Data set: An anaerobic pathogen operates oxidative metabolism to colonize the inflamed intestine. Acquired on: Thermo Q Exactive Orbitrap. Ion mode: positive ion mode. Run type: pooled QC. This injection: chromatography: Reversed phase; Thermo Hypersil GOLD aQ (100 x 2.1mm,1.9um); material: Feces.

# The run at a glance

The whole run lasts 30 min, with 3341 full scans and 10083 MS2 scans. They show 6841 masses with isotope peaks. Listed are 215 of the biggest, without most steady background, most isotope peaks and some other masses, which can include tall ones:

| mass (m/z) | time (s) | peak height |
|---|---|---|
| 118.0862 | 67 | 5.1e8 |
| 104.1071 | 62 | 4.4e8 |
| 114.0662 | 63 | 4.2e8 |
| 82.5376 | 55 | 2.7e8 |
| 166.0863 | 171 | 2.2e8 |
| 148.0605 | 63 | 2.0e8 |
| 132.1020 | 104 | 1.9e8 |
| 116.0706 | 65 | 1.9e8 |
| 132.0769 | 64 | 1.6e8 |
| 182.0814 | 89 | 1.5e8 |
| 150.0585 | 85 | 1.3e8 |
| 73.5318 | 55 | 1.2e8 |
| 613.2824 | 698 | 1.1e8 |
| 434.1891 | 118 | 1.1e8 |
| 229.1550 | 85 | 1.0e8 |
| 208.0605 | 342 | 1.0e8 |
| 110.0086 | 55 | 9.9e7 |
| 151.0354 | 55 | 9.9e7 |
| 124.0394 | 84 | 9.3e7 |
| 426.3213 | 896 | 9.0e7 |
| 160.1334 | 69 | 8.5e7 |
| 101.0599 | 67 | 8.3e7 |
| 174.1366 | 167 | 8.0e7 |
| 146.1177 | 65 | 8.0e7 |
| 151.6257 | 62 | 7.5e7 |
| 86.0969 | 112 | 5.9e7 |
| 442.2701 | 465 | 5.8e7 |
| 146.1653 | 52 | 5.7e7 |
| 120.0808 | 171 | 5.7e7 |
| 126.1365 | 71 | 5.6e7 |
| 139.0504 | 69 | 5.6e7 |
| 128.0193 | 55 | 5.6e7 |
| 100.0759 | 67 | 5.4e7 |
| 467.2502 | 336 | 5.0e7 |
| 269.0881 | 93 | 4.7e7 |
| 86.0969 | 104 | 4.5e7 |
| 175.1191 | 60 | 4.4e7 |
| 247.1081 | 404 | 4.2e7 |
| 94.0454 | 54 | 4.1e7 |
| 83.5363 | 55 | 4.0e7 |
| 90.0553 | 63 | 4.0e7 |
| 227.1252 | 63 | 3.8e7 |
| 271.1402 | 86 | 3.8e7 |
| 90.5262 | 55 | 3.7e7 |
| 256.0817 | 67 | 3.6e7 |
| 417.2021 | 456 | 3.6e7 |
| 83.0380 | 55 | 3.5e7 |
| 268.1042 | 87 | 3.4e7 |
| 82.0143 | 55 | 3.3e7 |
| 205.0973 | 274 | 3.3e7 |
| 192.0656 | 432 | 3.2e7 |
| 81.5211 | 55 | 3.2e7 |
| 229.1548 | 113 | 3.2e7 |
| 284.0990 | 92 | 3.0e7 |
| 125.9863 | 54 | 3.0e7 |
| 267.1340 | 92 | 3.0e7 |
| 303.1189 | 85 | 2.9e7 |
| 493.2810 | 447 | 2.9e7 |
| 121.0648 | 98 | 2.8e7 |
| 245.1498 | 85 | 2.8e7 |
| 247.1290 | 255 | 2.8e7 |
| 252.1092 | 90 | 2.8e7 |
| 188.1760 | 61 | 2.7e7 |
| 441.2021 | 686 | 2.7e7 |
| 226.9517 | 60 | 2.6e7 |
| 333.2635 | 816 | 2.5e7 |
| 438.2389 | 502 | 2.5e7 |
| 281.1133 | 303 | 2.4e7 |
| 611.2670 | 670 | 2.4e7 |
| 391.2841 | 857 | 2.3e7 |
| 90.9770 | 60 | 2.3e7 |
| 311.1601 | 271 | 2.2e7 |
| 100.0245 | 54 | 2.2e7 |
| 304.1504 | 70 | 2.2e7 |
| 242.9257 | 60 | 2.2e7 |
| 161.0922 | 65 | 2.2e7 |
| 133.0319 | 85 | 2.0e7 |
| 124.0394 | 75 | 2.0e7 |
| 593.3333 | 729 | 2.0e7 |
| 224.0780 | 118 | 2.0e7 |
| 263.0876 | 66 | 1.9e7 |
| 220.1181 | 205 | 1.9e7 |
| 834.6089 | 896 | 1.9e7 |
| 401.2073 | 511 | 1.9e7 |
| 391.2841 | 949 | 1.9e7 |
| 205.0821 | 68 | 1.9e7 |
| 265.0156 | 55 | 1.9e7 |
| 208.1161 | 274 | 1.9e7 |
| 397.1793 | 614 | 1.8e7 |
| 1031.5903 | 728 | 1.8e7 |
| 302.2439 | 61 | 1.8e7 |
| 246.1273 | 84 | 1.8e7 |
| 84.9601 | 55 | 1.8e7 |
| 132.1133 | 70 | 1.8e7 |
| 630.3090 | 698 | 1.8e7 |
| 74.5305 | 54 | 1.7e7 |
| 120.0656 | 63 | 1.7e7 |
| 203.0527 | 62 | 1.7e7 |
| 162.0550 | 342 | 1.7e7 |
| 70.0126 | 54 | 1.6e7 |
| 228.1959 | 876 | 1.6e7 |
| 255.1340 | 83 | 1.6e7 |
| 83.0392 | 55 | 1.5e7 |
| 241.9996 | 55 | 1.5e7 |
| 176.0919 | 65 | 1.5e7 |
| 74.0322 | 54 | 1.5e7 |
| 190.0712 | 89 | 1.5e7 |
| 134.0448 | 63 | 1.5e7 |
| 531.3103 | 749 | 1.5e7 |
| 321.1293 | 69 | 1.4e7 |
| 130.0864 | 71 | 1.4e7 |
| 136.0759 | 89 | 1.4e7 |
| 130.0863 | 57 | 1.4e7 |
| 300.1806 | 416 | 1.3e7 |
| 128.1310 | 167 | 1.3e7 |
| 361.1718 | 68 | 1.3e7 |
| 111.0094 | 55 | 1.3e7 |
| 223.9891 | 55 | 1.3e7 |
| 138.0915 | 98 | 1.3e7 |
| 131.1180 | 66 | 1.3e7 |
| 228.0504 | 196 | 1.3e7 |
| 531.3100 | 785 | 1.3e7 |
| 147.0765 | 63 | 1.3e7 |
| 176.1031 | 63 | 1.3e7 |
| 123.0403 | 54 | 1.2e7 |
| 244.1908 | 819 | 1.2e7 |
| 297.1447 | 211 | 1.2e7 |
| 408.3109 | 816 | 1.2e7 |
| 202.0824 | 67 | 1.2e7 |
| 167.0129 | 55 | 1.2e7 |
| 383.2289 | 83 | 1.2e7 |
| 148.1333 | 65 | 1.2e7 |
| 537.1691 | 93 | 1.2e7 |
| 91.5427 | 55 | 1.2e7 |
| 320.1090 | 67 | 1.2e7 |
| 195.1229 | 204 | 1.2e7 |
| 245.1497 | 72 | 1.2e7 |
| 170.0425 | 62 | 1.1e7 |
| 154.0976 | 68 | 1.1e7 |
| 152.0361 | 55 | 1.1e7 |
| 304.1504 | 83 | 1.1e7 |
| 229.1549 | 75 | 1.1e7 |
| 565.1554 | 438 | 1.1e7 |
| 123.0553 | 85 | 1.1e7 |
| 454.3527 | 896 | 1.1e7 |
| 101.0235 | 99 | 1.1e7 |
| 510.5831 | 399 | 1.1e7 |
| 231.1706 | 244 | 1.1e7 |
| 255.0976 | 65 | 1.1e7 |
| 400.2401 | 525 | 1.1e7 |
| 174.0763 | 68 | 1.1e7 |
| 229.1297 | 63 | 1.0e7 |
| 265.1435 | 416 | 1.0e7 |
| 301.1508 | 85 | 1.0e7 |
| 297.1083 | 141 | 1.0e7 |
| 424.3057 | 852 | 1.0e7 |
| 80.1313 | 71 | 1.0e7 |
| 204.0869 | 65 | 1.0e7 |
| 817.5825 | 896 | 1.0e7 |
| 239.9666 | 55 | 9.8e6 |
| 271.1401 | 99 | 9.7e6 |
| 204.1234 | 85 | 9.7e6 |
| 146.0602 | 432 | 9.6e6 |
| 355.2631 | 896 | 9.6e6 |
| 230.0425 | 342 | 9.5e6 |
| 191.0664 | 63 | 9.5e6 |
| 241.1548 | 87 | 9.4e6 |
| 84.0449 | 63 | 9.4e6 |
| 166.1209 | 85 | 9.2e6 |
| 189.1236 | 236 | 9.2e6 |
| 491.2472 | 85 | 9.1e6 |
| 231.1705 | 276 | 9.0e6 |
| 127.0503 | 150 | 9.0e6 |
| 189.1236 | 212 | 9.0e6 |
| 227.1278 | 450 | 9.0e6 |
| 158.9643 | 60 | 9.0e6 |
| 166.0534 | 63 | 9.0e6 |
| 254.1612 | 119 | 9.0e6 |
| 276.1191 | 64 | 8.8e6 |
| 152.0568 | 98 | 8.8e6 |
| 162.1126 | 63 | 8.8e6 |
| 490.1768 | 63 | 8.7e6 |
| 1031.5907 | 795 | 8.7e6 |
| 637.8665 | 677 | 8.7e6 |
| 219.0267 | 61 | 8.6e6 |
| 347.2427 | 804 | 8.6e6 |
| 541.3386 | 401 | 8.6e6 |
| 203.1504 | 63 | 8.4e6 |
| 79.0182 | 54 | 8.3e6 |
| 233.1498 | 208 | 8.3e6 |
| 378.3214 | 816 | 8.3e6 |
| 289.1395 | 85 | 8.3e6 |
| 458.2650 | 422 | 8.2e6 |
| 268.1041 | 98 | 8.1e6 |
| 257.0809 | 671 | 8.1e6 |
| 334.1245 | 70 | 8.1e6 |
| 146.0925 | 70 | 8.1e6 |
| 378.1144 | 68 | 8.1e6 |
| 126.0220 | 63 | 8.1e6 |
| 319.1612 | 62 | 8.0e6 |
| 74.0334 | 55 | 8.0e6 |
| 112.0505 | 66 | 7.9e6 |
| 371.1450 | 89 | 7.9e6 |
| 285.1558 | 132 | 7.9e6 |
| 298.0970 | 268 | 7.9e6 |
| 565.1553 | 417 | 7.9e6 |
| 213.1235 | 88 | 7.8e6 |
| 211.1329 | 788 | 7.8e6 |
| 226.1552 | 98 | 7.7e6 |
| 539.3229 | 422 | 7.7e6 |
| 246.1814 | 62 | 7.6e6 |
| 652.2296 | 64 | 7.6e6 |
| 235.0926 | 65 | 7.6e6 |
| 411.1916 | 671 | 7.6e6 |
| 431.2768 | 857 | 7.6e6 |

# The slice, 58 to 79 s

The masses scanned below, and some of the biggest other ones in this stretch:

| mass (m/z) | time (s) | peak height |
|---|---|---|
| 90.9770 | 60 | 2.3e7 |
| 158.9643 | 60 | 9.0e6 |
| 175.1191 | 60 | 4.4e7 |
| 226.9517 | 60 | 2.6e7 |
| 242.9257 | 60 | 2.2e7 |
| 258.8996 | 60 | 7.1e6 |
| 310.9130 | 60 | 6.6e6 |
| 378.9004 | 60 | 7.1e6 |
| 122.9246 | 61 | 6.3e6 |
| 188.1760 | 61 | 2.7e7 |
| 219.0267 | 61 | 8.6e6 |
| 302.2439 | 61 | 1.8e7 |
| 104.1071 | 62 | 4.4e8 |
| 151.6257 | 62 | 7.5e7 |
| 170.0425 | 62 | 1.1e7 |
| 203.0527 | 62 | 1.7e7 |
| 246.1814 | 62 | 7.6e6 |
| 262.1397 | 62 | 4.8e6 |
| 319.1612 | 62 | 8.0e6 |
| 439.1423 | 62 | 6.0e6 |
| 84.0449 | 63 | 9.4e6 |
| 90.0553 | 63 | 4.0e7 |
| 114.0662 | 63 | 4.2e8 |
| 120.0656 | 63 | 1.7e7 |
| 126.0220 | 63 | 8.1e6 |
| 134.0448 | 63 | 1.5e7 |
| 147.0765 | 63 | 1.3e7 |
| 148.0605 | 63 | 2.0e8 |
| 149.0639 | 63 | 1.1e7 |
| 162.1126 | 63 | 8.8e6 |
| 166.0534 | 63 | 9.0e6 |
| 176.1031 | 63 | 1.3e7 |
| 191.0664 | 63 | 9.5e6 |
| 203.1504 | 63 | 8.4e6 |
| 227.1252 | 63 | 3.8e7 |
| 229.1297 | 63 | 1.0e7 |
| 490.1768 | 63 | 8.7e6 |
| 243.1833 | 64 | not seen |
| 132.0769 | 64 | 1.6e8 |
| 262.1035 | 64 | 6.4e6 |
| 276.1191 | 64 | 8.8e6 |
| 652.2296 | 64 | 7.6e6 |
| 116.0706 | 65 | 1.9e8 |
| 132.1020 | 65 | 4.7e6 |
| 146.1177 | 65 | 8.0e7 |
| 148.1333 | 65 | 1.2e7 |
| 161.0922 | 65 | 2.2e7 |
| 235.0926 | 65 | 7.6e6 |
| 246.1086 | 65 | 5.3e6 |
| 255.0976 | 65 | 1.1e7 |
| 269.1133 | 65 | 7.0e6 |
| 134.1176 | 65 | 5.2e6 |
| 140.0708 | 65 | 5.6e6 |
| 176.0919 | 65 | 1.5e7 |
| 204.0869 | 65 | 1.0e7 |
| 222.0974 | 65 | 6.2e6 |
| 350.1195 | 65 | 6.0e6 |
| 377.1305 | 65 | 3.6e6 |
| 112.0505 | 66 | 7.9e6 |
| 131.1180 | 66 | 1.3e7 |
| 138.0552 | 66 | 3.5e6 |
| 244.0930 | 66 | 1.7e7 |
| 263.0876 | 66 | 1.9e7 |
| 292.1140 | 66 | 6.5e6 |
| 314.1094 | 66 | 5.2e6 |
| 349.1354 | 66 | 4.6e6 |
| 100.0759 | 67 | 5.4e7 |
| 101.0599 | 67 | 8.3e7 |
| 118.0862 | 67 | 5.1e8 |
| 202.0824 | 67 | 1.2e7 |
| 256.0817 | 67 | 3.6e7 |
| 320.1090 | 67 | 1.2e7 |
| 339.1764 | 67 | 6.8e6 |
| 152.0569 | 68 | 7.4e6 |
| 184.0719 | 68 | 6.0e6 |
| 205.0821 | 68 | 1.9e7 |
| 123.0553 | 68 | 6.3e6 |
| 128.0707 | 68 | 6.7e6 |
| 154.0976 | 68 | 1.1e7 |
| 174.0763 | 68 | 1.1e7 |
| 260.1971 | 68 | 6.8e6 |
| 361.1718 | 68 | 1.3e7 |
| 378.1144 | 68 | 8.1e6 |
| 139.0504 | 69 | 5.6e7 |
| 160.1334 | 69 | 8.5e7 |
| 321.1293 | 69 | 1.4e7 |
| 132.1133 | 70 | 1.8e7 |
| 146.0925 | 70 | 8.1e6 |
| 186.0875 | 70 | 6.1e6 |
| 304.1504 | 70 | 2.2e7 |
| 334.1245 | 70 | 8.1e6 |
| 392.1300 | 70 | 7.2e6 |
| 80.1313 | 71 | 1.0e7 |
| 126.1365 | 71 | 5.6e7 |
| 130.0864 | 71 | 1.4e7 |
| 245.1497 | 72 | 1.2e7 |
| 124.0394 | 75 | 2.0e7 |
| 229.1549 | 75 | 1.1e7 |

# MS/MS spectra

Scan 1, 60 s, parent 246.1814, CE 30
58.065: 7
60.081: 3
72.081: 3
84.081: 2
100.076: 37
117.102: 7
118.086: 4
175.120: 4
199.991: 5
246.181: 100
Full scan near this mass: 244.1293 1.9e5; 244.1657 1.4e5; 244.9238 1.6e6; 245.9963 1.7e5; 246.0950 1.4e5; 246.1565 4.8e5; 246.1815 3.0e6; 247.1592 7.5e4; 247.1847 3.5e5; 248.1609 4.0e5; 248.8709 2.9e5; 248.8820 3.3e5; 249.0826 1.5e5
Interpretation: Ion formula C11H24N3O3+; adduct and structure open. (p = 1.00).
Fragment ions:
- m/z 58.065 C3H8N+
- m/z 60.081 C3H10N+
- m/z 72.081 C4H10N+
- m/z 84.081 C5H10N+
- m/z 100.076 C5H10NO+
- m/z 117.102 C5H13N2O+
- m/z 118.086 C5H12NO2+
- m/z 246.181 precursor
Structure candidates for C11H24N3O3 [M]+, most likely first:
- C[N+](C)(C)CC(=O)NCCCCC(N)C(=O)O, p=0.22
- C[N+](C)(C)CC(=O)NC(CCCCN)C(=O)O (in silico), p=0.12
- other, p=0.66

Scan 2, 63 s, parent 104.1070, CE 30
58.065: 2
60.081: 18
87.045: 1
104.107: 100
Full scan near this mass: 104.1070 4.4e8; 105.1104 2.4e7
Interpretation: C5H14NO, seen as [M]+; assigned to Choline, C[N+](C)(C)CCO. (p = 0.93).
Fragment ions:
- m/z 58.065 C3H8N+ dimethyliminium
- m/z 60.081 C3H10N+ protonated trimethylamine
- m/z 104.107 precursor
Structure candidates for C5H14NO [M]+, most likely first:
- Choline, C[N+](C)(C)CCO, p=0.93
- other, p=0.07

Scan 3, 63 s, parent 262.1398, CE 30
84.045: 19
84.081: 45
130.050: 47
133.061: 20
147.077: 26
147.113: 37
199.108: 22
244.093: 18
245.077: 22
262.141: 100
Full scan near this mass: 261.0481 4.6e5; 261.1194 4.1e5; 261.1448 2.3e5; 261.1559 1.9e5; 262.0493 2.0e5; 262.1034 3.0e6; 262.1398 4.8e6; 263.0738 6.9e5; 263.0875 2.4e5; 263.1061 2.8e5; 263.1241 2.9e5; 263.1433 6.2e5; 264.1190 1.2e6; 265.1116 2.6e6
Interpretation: Ion C10H20N3O5+, likely [M+H]+ of C10H19N3O5; structure open. (p = 0.95).
Fragment ions:
- m/z 84.045 C4H6NO+
- m/z 84.081 C5H10N+
- m/z 130.050 C5H8NO3+
- m/z 133.061 C4H9N2O3+
- m/z 147.077 C5H11N2O3+
- m/z 147.113 C6H15N2O2+
- m/z 199.108 C9H15N2O3+ loss of CH5NO2
- m/z 262.141 precursor

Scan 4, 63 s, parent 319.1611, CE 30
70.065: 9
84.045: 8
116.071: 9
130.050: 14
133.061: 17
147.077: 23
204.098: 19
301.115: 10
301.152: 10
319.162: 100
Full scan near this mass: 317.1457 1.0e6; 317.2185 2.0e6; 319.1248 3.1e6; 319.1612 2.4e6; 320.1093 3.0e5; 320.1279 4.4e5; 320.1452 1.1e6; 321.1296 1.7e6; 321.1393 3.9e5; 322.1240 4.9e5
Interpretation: Ion C12H23N4O6+, likely [M+H]+ of C12H22N4O6; structure open. This scan alone may not settle the call. (p = 0.72) The spectrum may be mixed.
Fragment ions:
- m/z 70.065 C4H8N+
- m/z 84.045 C4H6NO+
- m/z 116.071 C5H10NO2+
- m/z 130.050 C5H8NO3+
- m/z 133.061 C4H9N2O3+
- m/z 147.077 C5H11N2O3+
- m/z 204.098 C7H14N3O4+
- m/z 301.152 C12H21N4O5+ loss of H2O
- m/z 319.162 precursor
Structure candidates for C12H22N4O6 [M+H]+, most likely first:
- Imidazolone A, NC(CCCN=C1NC(=O)C(CC(O)C(O)CO)N1)C(=O)O, p=0.16
- NC1=NC(CC(O)C(O)CO)C(=O)N1CCCC(N)C(=O)O, p=0.03
- other, p=0.81

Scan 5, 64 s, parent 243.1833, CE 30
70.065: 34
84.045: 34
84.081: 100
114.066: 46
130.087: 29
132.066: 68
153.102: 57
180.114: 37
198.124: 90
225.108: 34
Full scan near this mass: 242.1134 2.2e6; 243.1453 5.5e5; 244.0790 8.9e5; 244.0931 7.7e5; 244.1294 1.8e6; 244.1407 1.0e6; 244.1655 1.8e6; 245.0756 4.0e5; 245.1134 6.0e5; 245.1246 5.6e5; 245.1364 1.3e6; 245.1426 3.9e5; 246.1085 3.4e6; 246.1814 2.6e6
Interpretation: Low-mass fragments fit 153.102 C8H13N2O+, 130.087 C6H12NO2+, 114.066 C4H8N3O+, 84.081 C5H10N+, 84.045 C4H6NO+, 70.065 C4H8N+. No formula scored well. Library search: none.

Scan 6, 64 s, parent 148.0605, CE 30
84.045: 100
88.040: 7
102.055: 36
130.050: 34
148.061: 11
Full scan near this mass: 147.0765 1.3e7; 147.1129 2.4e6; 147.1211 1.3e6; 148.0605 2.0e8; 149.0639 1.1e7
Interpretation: glutamic acid, C5H9NO4, [M+H]+, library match (level 2). SMILES NC(CCC(=O)O)C(=O)O.
Fragment ions:
- m/z 84.045 C4H6NO+ loss of CH2O2 + H2O
- m/z 102.055 C4H8NO2+ loss of CH2O2
- m/z 130.050 C5H8NO3+ loss of H2O
- m/z 148.061 precursor

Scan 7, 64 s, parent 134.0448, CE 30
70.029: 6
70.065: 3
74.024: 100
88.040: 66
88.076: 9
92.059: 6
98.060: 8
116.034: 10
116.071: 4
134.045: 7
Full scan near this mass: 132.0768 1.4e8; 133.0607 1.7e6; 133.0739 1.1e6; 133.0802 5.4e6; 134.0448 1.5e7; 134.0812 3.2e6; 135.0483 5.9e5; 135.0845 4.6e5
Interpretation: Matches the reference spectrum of Aspartic acid. Formula C4H7NO4, ion [M+H]+, structure OC(=O)CC(N)C(=O)O.
Fragment ions:
- m/z 70.029 C3H4NO+ loss of CH2O2 + H2O
- m/z 74.024 C2H4NO2+ loss of C2H4O2
- m/z 88.040 C3H6NO2+ loss of CH2O2
- m/z 116.034 C4H6NO3+ loss of H2O
- m/z 134.045 precursor

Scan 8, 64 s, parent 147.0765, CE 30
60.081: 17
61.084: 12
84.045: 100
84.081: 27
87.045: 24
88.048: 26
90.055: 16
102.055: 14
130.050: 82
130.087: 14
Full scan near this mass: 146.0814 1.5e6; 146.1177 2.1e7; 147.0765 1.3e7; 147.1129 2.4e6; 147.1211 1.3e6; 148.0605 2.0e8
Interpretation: Ion formula C5H11N2O3+; adduct and structure open. (p = 1.00).
Fragment ions:
- m/z 60.081 C3H10N+ loss of C2HNO3
- m/z 84.045 C4H6NO+ loss of CH5NO2
- m/z 87.045 C4H7O2+ loss of CH4N2O
- m/z 90.055 C3H8NO2+ loss of C2H3NO
- m/z 102.055 C4H8NO2+ loss of CH3NO
- m/z 130.050 C5H8NO3+ loss of NH3

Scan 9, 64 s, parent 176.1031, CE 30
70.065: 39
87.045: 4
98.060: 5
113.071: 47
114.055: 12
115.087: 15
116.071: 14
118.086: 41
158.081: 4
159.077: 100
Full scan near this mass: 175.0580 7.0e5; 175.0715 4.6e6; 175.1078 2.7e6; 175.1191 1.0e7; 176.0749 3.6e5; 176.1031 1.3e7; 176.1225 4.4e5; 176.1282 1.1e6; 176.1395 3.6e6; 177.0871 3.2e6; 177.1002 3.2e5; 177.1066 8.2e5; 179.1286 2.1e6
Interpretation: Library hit: Citrulline; C6H13N3O3; [M+H]+; NC(=O)NCCCC(N)C(=O)O.
Fragment ions:
- m/z 70.065 C4H8N+
- m/z 113.071 C5H9N2O+ loss of CH5NO2
- m/z 114.055 C5H8NO2+ loss of CH6N2O
- m/z 115.087 C5H11N2O+ loss of CH3NO2
- m/z 116.071 C5H10NO2+ loss of CH4N2O
- m/z 118.086 C5H12NO2+ loss of CH2N2O
- m/z 159.077 C6H11N2O3+ loss of NH3

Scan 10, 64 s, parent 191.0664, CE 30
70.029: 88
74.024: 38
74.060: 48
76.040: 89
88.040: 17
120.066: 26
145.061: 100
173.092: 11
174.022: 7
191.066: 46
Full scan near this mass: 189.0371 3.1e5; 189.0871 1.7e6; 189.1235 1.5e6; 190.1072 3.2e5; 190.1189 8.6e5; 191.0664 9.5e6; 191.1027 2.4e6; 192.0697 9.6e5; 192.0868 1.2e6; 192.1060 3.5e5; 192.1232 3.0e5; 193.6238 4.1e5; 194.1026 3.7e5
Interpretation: Ion formula C6H11N2O5+; adduct and structure open. (p = 1.00).
Fragment ions:
- m/z 70.029 C3H4NO+
- m/z 74.024 C2H4NO2+
- m/z 74.060 C3H8NO+
- m/z 76.040 C2H6NO2+
- m/z 88.040 C3H6NO2+
- m/z 120.066 C4H10NO3+ loss of C2HNO2
- m/z 145.061 C5H9N2O3+ loss of CH2O2
- m/z 191.066 precursor

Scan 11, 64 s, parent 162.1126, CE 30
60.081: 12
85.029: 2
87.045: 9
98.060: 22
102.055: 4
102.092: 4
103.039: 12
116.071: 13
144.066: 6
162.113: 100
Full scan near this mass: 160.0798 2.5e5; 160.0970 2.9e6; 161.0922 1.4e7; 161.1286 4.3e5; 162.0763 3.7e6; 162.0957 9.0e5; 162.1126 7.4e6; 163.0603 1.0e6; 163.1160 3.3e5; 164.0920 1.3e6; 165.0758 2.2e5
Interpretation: Ion formula C7H16NO3+; adduct and structure open. (p = 1.00).
Fragment ions:
- m/z 60.081 C3H10N+
- m/z 85.029 C4H5O2+
- m/z 87.045 C4H7O2+ loss of C3H9NO
- m/z 98.060 C5H8NO+
- m/z 102.055 C4H8NO2+ loss of C3H8O
- m/z 102.092 C5H12NO+ loss of C2H4O2
- m/z 103.039 C4H7O3+ loss of C3H9N
- m/z 116.071 C5H10NO2+ loss of C2H6O
- m/z 162.113 precursor

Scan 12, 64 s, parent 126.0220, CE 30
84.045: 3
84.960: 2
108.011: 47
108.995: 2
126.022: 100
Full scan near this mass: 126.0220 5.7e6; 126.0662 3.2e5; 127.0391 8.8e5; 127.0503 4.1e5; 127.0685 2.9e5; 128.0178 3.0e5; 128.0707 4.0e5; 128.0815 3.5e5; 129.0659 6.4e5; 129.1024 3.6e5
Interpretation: C2H7NO3S, seen as [M+H]+; assigned to Taurine, NCCS(=O)(=O)O. (p = 0.95).
Fragment ions:
- m/z 108.011 C2H6NO2S+ loss of H2O
- m/z 126.022 precursor
Structure candidates for C2H7NO3S [M+H]+, most likely first:
- Taurine, NCCS(=O)(=O)O, p=0.95
- other, p=0.05

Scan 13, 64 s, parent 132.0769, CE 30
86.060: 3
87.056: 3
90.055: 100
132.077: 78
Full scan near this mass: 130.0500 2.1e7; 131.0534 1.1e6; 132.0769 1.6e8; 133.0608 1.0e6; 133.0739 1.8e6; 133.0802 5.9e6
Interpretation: Ion formula C4H10N3O2+; adduct and structure open. (p = 1.00). Class: Carboxylic acids and derivatives.
Fragment ions:
- m/z 90.055 C3H8NO2+ loss of CH2N2
- m/z 132.077 precursor

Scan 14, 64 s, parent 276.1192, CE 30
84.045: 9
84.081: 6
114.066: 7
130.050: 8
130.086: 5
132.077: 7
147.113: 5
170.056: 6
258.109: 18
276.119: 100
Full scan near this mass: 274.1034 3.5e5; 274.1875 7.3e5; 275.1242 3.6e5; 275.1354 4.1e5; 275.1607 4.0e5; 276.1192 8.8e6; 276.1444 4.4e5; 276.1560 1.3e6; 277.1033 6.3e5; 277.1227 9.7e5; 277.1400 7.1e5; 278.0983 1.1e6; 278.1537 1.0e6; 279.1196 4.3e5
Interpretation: Ion formula C10H18N3O6+; adduct and structure open. (p = 0.97).
Fragment ions:
- m/z 84.045 C4H6NO+
- m/z 84.081 C5H10N+
- m/z 114.066 C4H8N3O+
- m/z 130.050 C5H8NO3+
- m/z 130.086 C6H12NO2+
- m/z 132.077 C4H10N3O2+
- m/z 147.113 C6H15N2O2+
- m/z 170.056 C6H8N3O3+
- m/z 258.109 C10H16N3O5+ loss of H2O
- m/z 276.119 precursor

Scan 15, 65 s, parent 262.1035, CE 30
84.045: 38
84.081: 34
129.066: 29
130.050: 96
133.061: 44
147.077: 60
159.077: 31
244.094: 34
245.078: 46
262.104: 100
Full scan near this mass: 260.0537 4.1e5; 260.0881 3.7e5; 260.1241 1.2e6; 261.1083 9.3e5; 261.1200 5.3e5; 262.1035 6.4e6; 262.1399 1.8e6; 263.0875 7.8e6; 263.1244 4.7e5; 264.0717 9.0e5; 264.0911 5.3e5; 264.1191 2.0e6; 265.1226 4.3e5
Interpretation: [M+H]+ of C9H15N3O6; a weak lead is NC(=O)CCC(NC(=O)CC(N)C(=O)O)C(=O)O or something close to it. (p = 0.50).
Fragment ions:
- m/z 84.045 C4H6NO+
- m/z 84.081 C5H10N+
- m/z 129.066 C5H9N2O2+
- m/z 130.050 C5H8NO3+
- m/z 133.061 C4H9N2O3+
- m/z 147.077 C5H11N2O3+
- m/z 159.077 C6H11N2O3+
- m/z 244.094 C9H14N3O5+ loss of H2O
- m/z 245.078 C9H13N2O6+ loss of NH3
- m/z 262.104 precursor
Structure candidates for C9H15N3O6 [M+H]+, most likely first:
- NC(=O)CCC(NC(=O)CC(N)C(=O)O)C(=O)O, p=0.27
- aspartylglutamine, NC(=O)CCC(NC(=O)C(N)CC(=O)O)C(=O)O, p=0.12
- gamma-Glutamylasparagine, NC(=O)CC(NC(=O)CCC(N)C(=O)O)C(=O)O, p=0.06
- other, p=0.55

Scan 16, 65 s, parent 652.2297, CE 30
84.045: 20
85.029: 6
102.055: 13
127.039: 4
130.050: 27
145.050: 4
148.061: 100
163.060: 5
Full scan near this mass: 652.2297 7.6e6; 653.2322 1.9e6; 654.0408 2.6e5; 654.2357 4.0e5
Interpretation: Precursor ion composition C23H42NO20+; no structure assigned.
Fragment ions:
- m/z 84.045 C4H6NO+
- m/z 85.029 C4H5O2+
- m/z 102.055 C4H8NO2+
- m/z 127.039 C6H7O3+
- m/z 130.050 C5H8NO3+
- m/z 145.050 C6H9O4+
- m/z 148.061 C5H10NO4+
- m/z 163.060 C6H11O5+

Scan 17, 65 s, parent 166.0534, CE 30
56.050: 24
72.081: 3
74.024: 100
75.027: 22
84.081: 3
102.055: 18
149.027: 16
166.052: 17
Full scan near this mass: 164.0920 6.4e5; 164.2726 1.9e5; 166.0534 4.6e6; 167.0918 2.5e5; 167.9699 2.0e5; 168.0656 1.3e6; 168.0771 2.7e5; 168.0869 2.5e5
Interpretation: Methionine sulfoxide, C5H11NO3S, [M+H]+, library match (level 2). SMILES CS(=O)CCC(N)C(=O)O.
Fragment ions:
- m/z 56.050 C3H6N+
- m/z 74.024 C2H4NO2+ loss of C3H8OS
- m/z 102.055 C4H8NO2+ loss of CH4OS
- m/z 149.027 C5H9O3S+ loss of NH3
- m/z 166.052 precursor

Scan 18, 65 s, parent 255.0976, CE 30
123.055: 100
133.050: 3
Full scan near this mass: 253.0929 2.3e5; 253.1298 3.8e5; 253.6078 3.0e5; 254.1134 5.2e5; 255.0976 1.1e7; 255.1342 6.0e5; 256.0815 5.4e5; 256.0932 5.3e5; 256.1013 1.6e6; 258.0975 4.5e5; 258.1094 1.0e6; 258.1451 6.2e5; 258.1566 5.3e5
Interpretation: [M]+, C11H15N2O5, NC(=O)c1ccc[n+](C2OC(CO)C(O)C2O)c1, Nicotinamide riboside [level 2].
Fragment ions:
- m/z 123.055 C6H7N2O+
- m/z 133.050 C5H9O4+

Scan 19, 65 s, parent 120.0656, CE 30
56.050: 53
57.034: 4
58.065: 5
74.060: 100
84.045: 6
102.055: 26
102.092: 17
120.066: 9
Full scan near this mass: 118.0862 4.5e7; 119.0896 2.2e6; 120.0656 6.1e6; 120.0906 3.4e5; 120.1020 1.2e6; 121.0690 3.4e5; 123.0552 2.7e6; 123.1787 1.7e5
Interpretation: Comes out with scan 10, whose fragments include this mass, so it may be a piece broken off in the ion source. From this scan alone: Ion formula C4H10NO3+; adduct and structure open. Possibly formed in the source. (p = 1.00).
Fragment ions:
- m/z 56.050 C3H6N+ loss of CH2O2 + H2O
- m/z 58.065 C3H8N+ loss of CH2O3
- m/z 74.060 C3H8NO+ loss of CH2O2
- m/z 84.045 C4H6NO+ loss of 2 H2O
- m/z 102.055 C4H8NO2+ loss of H2O
- m/z 120.066 precursor

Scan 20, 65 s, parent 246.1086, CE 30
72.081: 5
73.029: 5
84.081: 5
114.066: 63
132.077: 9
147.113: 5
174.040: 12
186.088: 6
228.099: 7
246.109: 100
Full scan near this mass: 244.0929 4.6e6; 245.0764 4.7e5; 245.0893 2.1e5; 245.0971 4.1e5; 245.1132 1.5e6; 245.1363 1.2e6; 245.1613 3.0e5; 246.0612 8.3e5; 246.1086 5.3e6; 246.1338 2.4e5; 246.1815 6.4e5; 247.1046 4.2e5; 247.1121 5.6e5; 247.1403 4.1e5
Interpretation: Ion C9H16N3O5+, likely [M+H]+ of C9H15N3O5; structure open. (p = 0.84).
Fragment ions:
- m/z 72.081 C4H10N+
- m/z 73.029 C3H5O2+
- m/z 84.081 C5H10N+
- m/z 114.066 C4H8N3O+
- m/z 132.077 C4H10N3O2+
- m/z 147.113 C6H15N2O2+ loss of C3HNO3
- m/z 174.040 C6H8NO5+ loss of C3H8N2
- m/z 186.088 C7H12N3O3+ loss of C2H4O2
- m/z 246.109 precursor

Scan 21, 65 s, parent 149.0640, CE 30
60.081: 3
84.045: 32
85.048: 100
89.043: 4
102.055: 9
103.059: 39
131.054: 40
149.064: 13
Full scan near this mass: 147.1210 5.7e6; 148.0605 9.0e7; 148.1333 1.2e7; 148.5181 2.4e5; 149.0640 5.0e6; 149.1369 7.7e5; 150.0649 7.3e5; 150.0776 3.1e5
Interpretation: Ion formula C5H10NO4+; adduct and structure open. What was isolated is the M+1 isotope of that ion.

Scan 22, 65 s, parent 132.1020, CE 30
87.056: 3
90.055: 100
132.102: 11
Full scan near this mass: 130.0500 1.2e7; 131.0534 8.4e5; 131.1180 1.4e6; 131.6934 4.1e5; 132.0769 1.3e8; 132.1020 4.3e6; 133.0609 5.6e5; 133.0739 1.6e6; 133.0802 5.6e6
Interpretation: Ion C6H14NO2+, likely [M+H]+ of C6H13NO2; structure open. (p = 0.96). Class: Carboxylic acids and derivatives.
Fragment ions:
- m/z 90.055 C3H8NO2+ loss of C3H6
- m/z 132.102 precursor

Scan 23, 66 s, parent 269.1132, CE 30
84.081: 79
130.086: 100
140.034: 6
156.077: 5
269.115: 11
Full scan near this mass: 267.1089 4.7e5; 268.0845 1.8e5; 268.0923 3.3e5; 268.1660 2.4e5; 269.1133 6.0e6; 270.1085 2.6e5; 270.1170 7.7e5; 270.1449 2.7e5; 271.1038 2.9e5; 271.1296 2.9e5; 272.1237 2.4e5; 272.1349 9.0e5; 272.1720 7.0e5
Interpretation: Ion formula C12H17N2O5+; adduct and structure open. (p = 1.00).
Fragment ions:
- m/z 84.081 C5H10N+
- m/z 130.086 C6H12NO2+
- m/z 140.034 C6H6NO3+
- m/z 269.115 precursor

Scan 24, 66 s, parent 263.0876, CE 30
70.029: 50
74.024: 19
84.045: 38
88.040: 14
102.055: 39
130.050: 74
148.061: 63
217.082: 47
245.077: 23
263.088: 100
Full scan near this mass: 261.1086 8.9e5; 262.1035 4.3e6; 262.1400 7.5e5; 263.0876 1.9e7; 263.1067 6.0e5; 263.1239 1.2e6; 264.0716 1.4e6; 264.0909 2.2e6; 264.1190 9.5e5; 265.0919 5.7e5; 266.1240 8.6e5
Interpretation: Ion C9H15N2O7+, likely [M+H]+ of C9H14N2O7; structure open. (p = 1.00).
Fragment ions:
- m/z 70.029 C3H4NO+
- m/z 74.024 C2H4NO2+
- m/z 84.045 C4H6NO+
- m/z 88.040 C3H6NO2+
- m/z 102.055 C4H8NO2+
- m/z 130.050 C5H8NO3+
- m/z 148.061 C5H10NO4+
- m/z 217.082 C8H13N2O5+ loss of CH2O2
- m/z 245.077 C9H13N2O6+ loss of H2O
- m/z 263.088 precursor
Structure candidates for C9H14N2O7 [M+H]+, most likely first:
- beta-Asp-Glu, NC(CC(=O)NC(CCC(=O)O)C(=O)O)C(=O)O, p=0.28
- Asp-Glu, NC(CC(=O)O)C(=O)NC(CCC(=O)O)C(=O)O, p=0.04
- other, p=0.68

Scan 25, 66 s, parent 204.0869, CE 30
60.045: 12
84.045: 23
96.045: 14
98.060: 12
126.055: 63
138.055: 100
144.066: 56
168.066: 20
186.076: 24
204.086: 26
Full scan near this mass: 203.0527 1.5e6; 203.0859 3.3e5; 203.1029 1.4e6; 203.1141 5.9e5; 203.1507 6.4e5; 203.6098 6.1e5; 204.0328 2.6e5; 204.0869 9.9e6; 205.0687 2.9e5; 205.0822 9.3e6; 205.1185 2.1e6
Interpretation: Ion formula C8H14NO5+; adduct and structure open. (p = 1.00). Class: Organooxygen compounds.
Fragment ions:
- m/z 60.045 C2H6NO+
- m/z 84.045 C4H6NO+
- m/z 96.045 C5H6NO+
- m/z 98.060 C5H8NO+
- m/z 126.055 C6H8NO2+ loss of C2H6O3
- m/z 138.055 C7H8NO2+
- m/z 144.066 C6H10NO3+ loss of C2H4O2
- m/z 168.066 C8H10NO3+ loss of 2 H2O
- m/z 186.076 C8H12NO4+ loss of H2O
- m/z 204.086 precursor

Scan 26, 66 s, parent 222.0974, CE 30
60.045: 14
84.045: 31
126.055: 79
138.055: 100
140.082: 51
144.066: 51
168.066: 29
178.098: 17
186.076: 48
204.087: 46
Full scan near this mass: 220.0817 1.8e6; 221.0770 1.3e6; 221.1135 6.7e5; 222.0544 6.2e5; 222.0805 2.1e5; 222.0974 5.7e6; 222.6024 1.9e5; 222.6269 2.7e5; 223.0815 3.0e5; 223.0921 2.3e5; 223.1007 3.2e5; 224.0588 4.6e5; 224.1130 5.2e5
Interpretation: [M+H]+ of C8H15NO6; probably N-acetylglucosamine, CC(=O)NC1C(O)OC(CO)C(O)C1O or a near isomer. (p = 0.73).
Fragment ions:
- m/z 60.045 C2H6NO+
- m/z 84.045 C4H6NO+
- m/z 126.055 C6H8NO2+
- m/z 138.055 C7H8NO2+
- m/z 144.066 C6H10NO3+ loss of C2H6O3
- m/z 168.066 C8H10NO3+ loss of 3 H2O
- m/z 186.076 C8H12NO4+ loss of 2 H2O
- m/z 204.087 C8H14NO5+ loss of H2O

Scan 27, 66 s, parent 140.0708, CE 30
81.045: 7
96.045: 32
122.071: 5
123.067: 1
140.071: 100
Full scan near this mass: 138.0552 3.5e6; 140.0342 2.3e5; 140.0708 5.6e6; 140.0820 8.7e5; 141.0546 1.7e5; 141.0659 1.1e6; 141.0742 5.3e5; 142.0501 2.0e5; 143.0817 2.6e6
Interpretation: Ion formula C7H10NO2+; adduct and structure open. Possibly formed in the source. (p = 0.98).
Fragment ions:
- m/z 96.045 C5H6NO+ loss of C2H4O
- m/z 140.071 precursor

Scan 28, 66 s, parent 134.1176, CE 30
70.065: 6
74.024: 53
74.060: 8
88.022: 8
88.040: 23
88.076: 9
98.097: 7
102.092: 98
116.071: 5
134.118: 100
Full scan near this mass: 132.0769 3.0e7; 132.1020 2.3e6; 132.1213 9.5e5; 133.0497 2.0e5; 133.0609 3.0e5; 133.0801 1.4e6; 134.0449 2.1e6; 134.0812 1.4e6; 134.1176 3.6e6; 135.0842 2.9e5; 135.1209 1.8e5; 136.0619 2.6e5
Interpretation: Best ion formula, uncertain: C6H16NO2+. (p = 0.74).
Fragment ions:
- m/z 70.065 C4H8N+
- m/z 74.060 C3H8NO+ loss of C3H8O
- m/z 88.076 C4H10NO+ loss of C2H6O
- m/z 98.097 C6H12N+ loss of 2 H2O
- m/z 102.092 C5H12NO+ loss of CH4O
- m/z 134.118 precursor

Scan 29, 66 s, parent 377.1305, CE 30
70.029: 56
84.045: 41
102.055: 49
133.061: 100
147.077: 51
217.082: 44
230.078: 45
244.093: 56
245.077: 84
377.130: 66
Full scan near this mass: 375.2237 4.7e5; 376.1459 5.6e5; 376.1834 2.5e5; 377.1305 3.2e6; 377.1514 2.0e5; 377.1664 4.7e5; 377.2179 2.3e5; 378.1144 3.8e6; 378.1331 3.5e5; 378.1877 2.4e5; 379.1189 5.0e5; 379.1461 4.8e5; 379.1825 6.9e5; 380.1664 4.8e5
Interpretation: Ion C13H21N4O9+, likely [M+H]+ of C13H20N4O9; structure open. (p = 0.79).
Fragment ions:
- m/z 70.029 C3H4NO+
- m/z 84.045 C4H6NO+
- m/z 102.055 C4H8NO2+
- m/z 133.061 C4H9N2O3+
- m/z 147.077 C5H11N2O3+
- m/z 217.082 C8H13N2O5+
- m/z 230.078 C8H12N3O5+
- m/z 244.093 C9H14N3O5+
- m/z 245.077 C9H13N2O6+
- m/z 377.130 precursor

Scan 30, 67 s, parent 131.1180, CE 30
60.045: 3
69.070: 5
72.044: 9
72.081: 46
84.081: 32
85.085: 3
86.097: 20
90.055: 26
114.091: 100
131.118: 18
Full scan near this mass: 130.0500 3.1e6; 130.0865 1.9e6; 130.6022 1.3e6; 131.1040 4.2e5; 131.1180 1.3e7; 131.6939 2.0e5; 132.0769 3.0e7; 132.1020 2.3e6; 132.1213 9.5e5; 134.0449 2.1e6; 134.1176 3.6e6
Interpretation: Level 2: N-acetylputrescine | C6H14N2O | [M+H]+ | CC(=O)NCCCCN.
Fragment ions:
- m/z 60.045 C2H6NO+ loss of C4H9N
- m/z 72.044 C3H6NO+ loss of C3H9N
- m/z 72.081 C4H10N+ loss of C2H5NO
- m/z 84.081 C5H10N+ loss of CH5NO
- m/z 86.097 C5H12N+ loss of CH3NO
- m/z 114.091 C6H12NO+ loss of NH3
- m/z 131.118 precursor

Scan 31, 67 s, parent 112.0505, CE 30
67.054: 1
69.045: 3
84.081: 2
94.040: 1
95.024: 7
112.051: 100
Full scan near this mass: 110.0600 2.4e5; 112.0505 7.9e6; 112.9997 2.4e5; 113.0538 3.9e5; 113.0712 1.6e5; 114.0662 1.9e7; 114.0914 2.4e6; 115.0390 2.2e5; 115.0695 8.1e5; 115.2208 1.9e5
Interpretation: Ion formula C4H6N3O+; adduct and structure open. (p = 1.00).
Fragment ions:
- m/z 69.045 C3H5N2+ loss of HNCO
- m/z 94.040 C4H4N3+ loss of H2O
- m/z 95.024 C4H3N2O+ loss of NH3
- m/z 112.051 precursor

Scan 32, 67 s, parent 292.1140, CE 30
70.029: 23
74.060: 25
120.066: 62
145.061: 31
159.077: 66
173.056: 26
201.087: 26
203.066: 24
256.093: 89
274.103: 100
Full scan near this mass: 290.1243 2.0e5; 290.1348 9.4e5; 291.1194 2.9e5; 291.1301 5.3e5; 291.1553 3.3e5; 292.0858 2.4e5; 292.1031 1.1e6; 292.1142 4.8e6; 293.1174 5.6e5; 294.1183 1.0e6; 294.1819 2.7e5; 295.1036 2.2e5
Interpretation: Ion C10H18N3O7+, likely [M+H]+ of C10H17N3O7; structure open. (p = 1.00).
Fragment ions:
- m/z 70.029 C3H4NO+
- m/z 74.060 C3H8NO+
- m/z 120.066 C4H10NO3+
- m/z 145.061 C5H9N2O3+
- m/z 159.077 C6H11N2O3+
- m/z 173.056 C6H9N2O4+
- m/z 201.087 C8H13N2O4+ loss of C2H5NO3
- m/z 203.066 C7H11N2O5+ loss of C3H7NO2
- m/z 256.093 C10H14N3O5+ loss of 2 H2O
- m/z 274.103 C10H16N3O6+ loss of H2O
Structure candidates for C10H17N3O7 [M+H]+, most likely first:
- Asp-Gly-Thr, CC(O)C(NC(=O)CNC(=O)C(N)CC(=O)O)C(=O)O, p=0.11
- other, p=0.89

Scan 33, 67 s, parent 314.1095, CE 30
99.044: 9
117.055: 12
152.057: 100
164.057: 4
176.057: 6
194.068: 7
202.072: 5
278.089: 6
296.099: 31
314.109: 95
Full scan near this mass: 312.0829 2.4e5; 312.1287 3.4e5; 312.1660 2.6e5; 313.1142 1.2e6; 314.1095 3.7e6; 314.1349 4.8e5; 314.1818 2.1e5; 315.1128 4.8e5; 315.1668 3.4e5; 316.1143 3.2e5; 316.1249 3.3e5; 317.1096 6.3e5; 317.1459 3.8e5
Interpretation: Ion C11H16N5O6+, likely [M+H]+ of C11H15N5O6; structure open. (p = 0.93).
Fragment ions:
- m/z 99.044 C5H7O2+
- m/z 117.055 C5H9O3+
- m/z 152.057 C5H6N5O+
- m/z 176.057 C7H6N5O+
- m/z 194.068 C7H8N5O2+
- m/z 202.072 C9H8N5O+
- m/z 278.089 C11H12N5O4+ loss of 2 H2O
- m/z 296.099 C11H14N5O5+ loss of H2O
- m/z 314.109 precursor
Structure candidates for C11H15N5O6 [M+H]+, most likely first:
- O=c1[nH]c(NC2OC(CO)C(O)C(O)C2O)nc2nc[nH]c12, p=0.06
- O=c1[nH]c(NC2C(O)OC(CO)C(O)C2O)nc2nc[nH]c12 (in silico), p=0.05
- other, p=0.89

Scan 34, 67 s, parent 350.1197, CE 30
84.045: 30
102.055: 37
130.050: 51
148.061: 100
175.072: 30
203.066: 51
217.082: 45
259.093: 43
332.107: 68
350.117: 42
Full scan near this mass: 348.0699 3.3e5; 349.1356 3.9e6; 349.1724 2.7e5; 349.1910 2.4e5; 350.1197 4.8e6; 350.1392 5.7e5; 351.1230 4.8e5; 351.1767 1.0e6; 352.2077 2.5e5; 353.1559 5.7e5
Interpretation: Ion C12H20N3O9+, likely [M+H]+ of C12H19N3O9; structure open. (p = 1.00).
Fragment ions:
- m/z 84.045 C4H6NO+
- m/z 102.055 C4H8NO2+
- m/z 130.050 C5H8NO3+
- m/z 148.061 C5H10NO4+
- m/z 175.072 C6H11N2O4+
- m/z 203.066 C7H11N2O5+
- m/z 217.082 C8H13N2O5+
- m/z 259.093 C10H15N2O6+ loss of C2H5NO3
- m/z 350.117 precursor
Structure candidates for C12H19N3O9 [M+H]+, most likely first:
- NC(CC(=O)NC(CO)C(=O)NC(CCC(=O)O)C(=O)O)C(=O)O (in silico), p=0.12
- Asp-Ser-Glu, NC(CC(=O)O)C(=O)NC(CO)C(=O)NC(CCC(=O)O)C(=O)O, p=0.04
- other, p=0.84

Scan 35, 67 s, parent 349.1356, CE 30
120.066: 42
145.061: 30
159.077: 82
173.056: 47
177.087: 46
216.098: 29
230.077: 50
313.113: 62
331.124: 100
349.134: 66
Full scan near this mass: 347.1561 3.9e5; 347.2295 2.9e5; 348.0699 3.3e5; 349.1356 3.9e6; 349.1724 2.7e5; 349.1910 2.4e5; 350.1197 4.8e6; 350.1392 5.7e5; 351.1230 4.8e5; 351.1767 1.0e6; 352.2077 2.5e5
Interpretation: Ion C12H21N4O8+, likely [M+H]+ of C12H20N4O8; structure open. (p = 1.00).
Fragment ions:
- m/z 120.066 C4H10NO3+
- m/z 145.061 C5H9N2O3+
- m/z 159.077 C6H11N2O3+
- m/z 173.056 C6H9N2O4+
- m/z 177.087 C6H13N2O4+
- m/z 216.098 C8H14N3O4+
- m/z 230.077 C8H12N3O5+
- m/z 331.124 C12H19N4O7+ loss of H2O
- m/z 349.134 precursor

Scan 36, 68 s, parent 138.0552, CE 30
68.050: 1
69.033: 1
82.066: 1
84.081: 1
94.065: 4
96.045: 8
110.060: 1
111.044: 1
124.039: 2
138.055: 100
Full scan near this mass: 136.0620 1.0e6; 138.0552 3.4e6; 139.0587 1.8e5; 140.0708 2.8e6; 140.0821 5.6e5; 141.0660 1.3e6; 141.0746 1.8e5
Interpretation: Elutes with scan 26, which has this ion among its fragments, so it may be a piece broken off in the ion source. Going by this scan only: Ion formula C7H8NO2+; adduct and structure open. Possibly formed in the source. (p = 1.00).
Fragment ions:
- m/z 68.050 C4H6N+ loss of C3H2O2
- m/z 69.033 C4H5O+ loss of C3H3NO
- m/z 82.066 C5H8N+ loss of C2O2
- m/z 94.065 C6H8N+ loss of CO2
- m/z 96.045 C5H6NO+ loss of C2H2O
- m/z 110.060 C6H8NO+ loss of CO
- m/z 111.044 C6H7O2+ loss of HCN
- m/z 124.039 C6H6NO2+ loss of CH2
- m/z 138.055 precursor

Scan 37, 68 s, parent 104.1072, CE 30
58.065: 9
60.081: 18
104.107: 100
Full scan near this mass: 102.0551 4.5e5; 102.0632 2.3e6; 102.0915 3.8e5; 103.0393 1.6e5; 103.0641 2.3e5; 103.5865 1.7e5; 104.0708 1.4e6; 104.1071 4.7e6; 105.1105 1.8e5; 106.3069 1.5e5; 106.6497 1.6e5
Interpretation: Ion formula C5H14NO+; adduct and structure open. (p = 1.00).
Fragment ions:
- m/z 58.065 C3H8N+ loss of C2H6O
- m/z 60.081 C3H10N+ loss of C2H4O
- m/z 104.107 precursor

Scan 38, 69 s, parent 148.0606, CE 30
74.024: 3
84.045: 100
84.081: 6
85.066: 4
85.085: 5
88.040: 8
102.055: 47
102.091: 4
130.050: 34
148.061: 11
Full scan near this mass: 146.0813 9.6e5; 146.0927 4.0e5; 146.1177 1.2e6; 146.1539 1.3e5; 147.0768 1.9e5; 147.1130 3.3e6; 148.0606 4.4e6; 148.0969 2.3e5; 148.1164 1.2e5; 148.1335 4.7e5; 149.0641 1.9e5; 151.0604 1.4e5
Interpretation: C5H9NO4, seen as [M+H]+. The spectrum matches glutamic acid, OC(=O)CCC(N)C(=O)O (MSI level 2).
Fragment ions:
- m/z 84.045 C4H6NO+ loss of CH2O2 + H2O
- m/z 102.055 C4H8NO2+ loss of CH2O2
- m/z 130.050 C5H8NO3+ loss of H2O
- m/z 148.061 precursor

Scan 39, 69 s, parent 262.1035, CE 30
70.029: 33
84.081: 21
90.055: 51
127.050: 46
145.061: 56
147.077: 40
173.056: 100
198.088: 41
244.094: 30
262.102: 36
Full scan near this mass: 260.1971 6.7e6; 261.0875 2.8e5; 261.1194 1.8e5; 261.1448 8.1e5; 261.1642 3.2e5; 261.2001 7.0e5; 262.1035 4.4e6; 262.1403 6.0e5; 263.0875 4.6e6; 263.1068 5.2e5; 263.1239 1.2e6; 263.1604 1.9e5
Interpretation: Ion C9H16N3O6+, likely [M+H]+ of C9H15N3O6; structure open. (p = 0.99).
Fragment ions:
- m/z 70.029 C3H4NO+
- m/z 84.081 C5H10N+
- m/z 90.055 C3H8NO2+
- m/z 127.050 C5H7N2O2+
- m/z 145.061 C5H9N2O3+
- m/z 147.077 C5H11N2O3+
- m/z 173.056 C6H9N2O4+ loss of C3H7NO2
- m/z 198.088 C8H12N3O3+ loss of CH2O2 + H2O
- m/z 244.094 C9H14N3O5+ loss of H2O
- m/z 262.102 precursor
Structure candidates for C9H15N3O6 [M+H]+, most likely first:
- CC(NC(=O)CNC(=O)CC(N)C(=O)O)C(=O)O (in silico), p=0.07
- Asp-Gly-Ala, CC(NC(=O)CNC(=O)C(N)CC(=O)O)C(=O)O, p=0.05
- other, p=0.88

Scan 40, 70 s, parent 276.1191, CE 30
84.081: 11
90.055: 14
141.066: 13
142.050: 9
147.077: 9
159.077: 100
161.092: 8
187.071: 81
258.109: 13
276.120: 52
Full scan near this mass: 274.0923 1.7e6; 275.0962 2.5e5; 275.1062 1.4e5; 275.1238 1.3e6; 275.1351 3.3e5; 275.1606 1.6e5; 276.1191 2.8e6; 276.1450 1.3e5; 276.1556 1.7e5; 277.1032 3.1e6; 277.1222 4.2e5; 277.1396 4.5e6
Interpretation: Ion C10H18N3O6+, likely [M+H]+ of C10H17N3O6; structure open. (p = 0.97).
Fragment ions:
- m/z 84.081 C5H10N+
- m/z 90.055 C3H8NO2+
- m/z 141.066 C6H9N2O2+
- m/z 142.050 C6H8NO3+
- m/z 147.077 C5H11N2O3+
- m/z 159.077 C6H11N2O3+
- m/z 161.092 C6H13N2O3+
- m/z 187.071 C7H11N2O4+ loss of C3H7NO2
- m/z 258.109 C10H16N3O5+ loss of H2O
- m/z 276.120 precursor

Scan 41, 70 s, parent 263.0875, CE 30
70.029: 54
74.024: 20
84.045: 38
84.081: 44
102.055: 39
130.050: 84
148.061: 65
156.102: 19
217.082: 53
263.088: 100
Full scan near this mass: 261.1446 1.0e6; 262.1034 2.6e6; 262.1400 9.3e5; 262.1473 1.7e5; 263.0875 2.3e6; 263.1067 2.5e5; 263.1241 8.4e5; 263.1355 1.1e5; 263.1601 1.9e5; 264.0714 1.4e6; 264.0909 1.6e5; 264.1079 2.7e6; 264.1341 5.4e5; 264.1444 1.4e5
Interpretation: Ion formula C9H15N2O7+; adduct and structure open. (p = 1.00).
Fragment ions:
- m/z 70.029 C3H4NO+
- m/z 74.024 C2H4NO2+
- m/z 84.045 C4H6NO+
- m/z 84.081 C5H10N+
- m/z 102.055 C4H8NO2+
- m/z 130.050 C5H8NO3+
- m/z 148.061 C5H10NO4+
- m/z 156.102 C8H14NO2+
- m/z 217.082 C8H13N2O5+ loss of CH2O2
- m/z 263.088 precursor

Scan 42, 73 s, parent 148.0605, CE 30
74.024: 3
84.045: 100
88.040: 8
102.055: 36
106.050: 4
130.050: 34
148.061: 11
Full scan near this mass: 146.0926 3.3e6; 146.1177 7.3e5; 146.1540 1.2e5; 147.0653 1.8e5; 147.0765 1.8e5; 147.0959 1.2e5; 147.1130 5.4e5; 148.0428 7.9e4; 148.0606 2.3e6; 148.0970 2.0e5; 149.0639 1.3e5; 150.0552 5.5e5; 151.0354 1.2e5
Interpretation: Putatively glutamic acid (C5H9NO4, [M+H]+): NC(CCC(=O)O)C(=O)O.
Fragment ions:
- m/z 84.045 C4H6NO+ loss of CH2O2 + H2O
- m/z 102.055 C4H8NO2+ loss of CH2O2
- m/z 130.050 C5H8NO3+ loss of H2O
- m/z 148.061 precursor

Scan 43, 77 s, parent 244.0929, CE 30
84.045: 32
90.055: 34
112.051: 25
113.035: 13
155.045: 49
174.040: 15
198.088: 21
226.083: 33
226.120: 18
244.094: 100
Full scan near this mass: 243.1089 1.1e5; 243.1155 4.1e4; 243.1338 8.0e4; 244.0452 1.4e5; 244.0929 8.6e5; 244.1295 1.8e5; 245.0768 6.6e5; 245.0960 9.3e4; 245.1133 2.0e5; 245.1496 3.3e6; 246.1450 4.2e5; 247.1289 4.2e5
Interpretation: This mass peaks at the same time as that of scan 15, and the two masses fit one molecule, C9H15N3O6, as [M+H]+ there and [M+H-H2O]+ here. The ion is then C9H14N3O5+.
Fragment ions:
- m/z 84.045 C4H6NO+
- m/z 90.055 C3H8NO2+
- m/z 112.051 C4H6N3O+
- m/z 113.035 C4H5N2O2+
- m/z 155.045 C6H7N2O3+ loss of C3H7NO2
- m/z 174.040 C6H8NO5+ loss of C3H6N2
- m/z 198.088 C8H12N3O3+ loss of CH2O2
- m/z 226.083 C9H12N3O4+ loss of H2O
- m/z 244.094 precursor

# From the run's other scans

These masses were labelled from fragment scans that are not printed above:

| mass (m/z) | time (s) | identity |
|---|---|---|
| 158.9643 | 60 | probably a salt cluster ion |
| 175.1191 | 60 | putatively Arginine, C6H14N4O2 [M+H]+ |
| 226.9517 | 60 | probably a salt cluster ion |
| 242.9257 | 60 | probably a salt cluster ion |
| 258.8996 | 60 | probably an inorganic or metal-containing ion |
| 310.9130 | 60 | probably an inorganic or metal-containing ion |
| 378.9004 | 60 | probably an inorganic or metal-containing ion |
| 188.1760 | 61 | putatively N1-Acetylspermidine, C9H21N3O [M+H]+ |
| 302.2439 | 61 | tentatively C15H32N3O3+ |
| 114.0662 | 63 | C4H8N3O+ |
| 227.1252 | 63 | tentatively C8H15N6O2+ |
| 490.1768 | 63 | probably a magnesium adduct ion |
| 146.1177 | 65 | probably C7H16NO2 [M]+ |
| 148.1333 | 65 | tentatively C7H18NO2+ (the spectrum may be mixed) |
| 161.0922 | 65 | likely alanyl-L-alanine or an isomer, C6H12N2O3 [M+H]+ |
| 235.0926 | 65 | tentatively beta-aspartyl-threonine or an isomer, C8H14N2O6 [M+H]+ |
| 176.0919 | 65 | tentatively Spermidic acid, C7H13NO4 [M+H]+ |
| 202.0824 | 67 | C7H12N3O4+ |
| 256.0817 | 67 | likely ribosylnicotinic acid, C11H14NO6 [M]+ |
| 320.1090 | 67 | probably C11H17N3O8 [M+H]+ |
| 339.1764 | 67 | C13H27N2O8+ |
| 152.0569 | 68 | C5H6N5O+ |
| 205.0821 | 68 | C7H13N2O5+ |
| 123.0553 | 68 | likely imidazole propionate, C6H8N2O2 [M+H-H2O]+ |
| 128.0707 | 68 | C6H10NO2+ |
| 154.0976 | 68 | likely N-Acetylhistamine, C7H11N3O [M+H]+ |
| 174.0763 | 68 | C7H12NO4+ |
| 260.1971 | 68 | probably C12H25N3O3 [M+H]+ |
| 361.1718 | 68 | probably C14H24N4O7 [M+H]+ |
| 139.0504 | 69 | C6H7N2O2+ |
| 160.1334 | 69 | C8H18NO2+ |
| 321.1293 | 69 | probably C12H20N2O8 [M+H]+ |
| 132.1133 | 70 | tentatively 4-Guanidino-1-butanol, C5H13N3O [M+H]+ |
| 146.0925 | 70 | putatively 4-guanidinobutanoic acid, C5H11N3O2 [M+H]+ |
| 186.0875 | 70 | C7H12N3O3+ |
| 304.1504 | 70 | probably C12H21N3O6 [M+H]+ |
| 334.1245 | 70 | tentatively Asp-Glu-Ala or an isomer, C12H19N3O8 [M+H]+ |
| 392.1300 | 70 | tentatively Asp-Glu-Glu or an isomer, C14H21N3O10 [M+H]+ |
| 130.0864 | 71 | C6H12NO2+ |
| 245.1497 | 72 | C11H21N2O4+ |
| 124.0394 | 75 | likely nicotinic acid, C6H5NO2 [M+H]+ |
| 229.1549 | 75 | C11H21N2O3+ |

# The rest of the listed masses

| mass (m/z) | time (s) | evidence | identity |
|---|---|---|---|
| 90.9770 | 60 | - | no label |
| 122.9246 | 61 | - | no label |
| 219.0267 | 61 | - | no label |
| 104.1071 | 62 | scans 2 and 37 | Choline, C5H14NO [M]+ |
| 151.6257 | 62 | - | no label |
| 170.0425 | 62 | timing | probably [M+Na]+ of the molecule that gives 148.0605 (putatively glutamic acid) |
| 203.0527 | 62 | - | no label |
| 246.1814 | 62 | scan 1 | C11H24N3O3+ |
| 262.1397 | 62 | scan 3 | probably C10H19N3O5 [M+H]+ |
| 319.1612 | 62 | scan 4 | probably C12H22N4O6 [M+H]+ (the spectrum may be mixed) |
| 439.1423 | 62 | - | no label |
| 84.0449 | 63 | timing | probably an in-source fragment of the molecule that gives 148.0605 (putatively glutamic acid) |
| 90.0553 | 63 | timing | probably an in-source fragment of the molecule that gives 132.0769 (C4H10N3O2+) |
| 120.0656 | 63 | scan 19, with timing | C4H10NO3+, probably an in-source fragment of the molecule that gives 191.0664 (C6H11N2O5+) |
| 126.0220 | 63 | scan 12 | Taurine, C2H7NO3S [M+H]+ |
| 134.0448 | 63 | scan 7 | putatively Aspartic acid, C4H7NO4 [M+H]+ |
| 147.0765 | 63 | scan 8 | C5H11N2O3+ |
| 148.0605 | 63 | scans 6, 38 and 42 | putatively glutamic acid, C5H9NO4 [M+H]+ |
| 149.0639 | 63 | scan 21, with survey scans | probably an isotope peak of 148.0605 |
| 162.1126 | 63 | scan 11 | C7H16NO3+ |
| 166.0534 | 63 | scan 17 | putatively Methionine sulfoxide, C5H11NO3S [M+H]+ |
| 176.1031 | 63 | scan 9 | putatively Citrulline, C6H13N3O3 [M+H]+ |
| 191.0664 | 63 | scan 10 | C6H11N2O5+ |
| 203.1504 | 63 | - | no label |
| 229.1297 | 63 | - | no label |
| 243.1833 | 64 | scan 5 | no label |
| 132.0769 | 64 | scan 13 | C4H10N3O2+ |
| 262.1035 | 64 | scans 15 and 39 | tentatively NC(=O)CCC(NC(=O)CC(N)C(=O)O)C(=O)O or an isomer, C9H15N3O6 [M+H]+ |
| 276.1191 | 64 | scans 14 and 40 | probably C10H17N3O6 [M+H]+ |
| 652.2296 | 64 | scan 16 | C23H42NO20+ |
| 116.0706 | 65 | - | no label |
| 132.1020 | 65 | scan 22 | probably C6H13NO2 [M+H]+ |
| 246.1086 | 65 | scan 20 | probably C9H15N3O5 [M+H]+ |
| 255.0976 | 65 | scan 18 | putatively Nicotinamide riboside, C11H15N2O5 [M]+ |
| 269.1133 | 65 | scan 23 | C12H17N2O5+ |
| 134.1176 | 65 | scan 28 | tentatively C6H16NO2+ |
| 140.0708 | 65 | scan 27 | C7H10NO2+ |
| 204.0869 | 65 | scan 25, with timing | probably [M+H-H2O]+ of the molecule that gives 222.0974 (likely N-acetylglucosamine or an isomer) |
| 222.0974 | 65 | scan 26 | likely N-acetylglucosamine or an isomer, C8H15NO6 [M+H]+ |
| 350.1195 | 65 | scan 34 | probably C12H19N3O9 [M+H]+ |
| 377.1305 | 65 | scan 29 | probably C13H20N4O9 [M+H]+ |
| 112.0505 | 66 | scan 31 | C4H6N3O+ |
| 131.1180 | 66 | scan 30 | putatively N-acetylputrescine, C6H14N2O [M+H]+ |
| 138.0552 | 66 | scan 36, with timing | C7H8NO2+, probably an in-source fragment of the molecule that gives 222.0974 (likely N-acetylglucosamine or an isomer) |
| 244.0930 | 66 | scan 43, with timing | probably [M+H-H2O]+ of the molecule that gives 262.1035 (tentatively NC(=O)CCC(NC(=O)CC(N)C(=O)O)C(=O)O or an isomer) |
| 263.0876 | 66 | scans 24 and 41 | probably C9H14N2O7 [M+H]+ |
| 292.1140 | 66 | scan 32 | probably C10H17N3O7 [M+H]+ |
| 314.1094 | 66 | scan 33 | probably C11H15N5O6 [M+H]+ |
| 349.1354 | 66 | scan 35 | probably C12H20N4O8 [M+H]+ |
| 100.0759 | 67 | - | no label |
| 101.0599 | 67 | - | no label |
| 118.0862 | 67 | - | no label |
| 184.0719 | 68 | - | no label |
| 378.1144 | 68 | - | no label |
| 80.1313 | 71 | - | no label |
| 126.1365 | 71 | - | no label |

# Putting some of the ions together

- At 63 s, 3 masses probably come from one molecule, putatively glutamic acid (C5H9NO4): 148.0605 [M+H]+, 170.0425 [M+Na]+ and 84.0449 fragment.
- At 64 s, 2 masses probably come from one molecule, tentatively NC(=O)CCC(NC(=O)CC(N)C(=O)O)C(=O)O or an isomer (C9H15N3O6): 262.1035 [M+H]+ and 244.0930 [M+H-H2O]+.
- At 65 s, 3 masses probably come from one molecule, likely N-acetylglucosamine or an isomer (C8H15NO6): 222.0974 [M+H]+, 204.0869 [M+H-H2O]+ and 138.0552 fragment.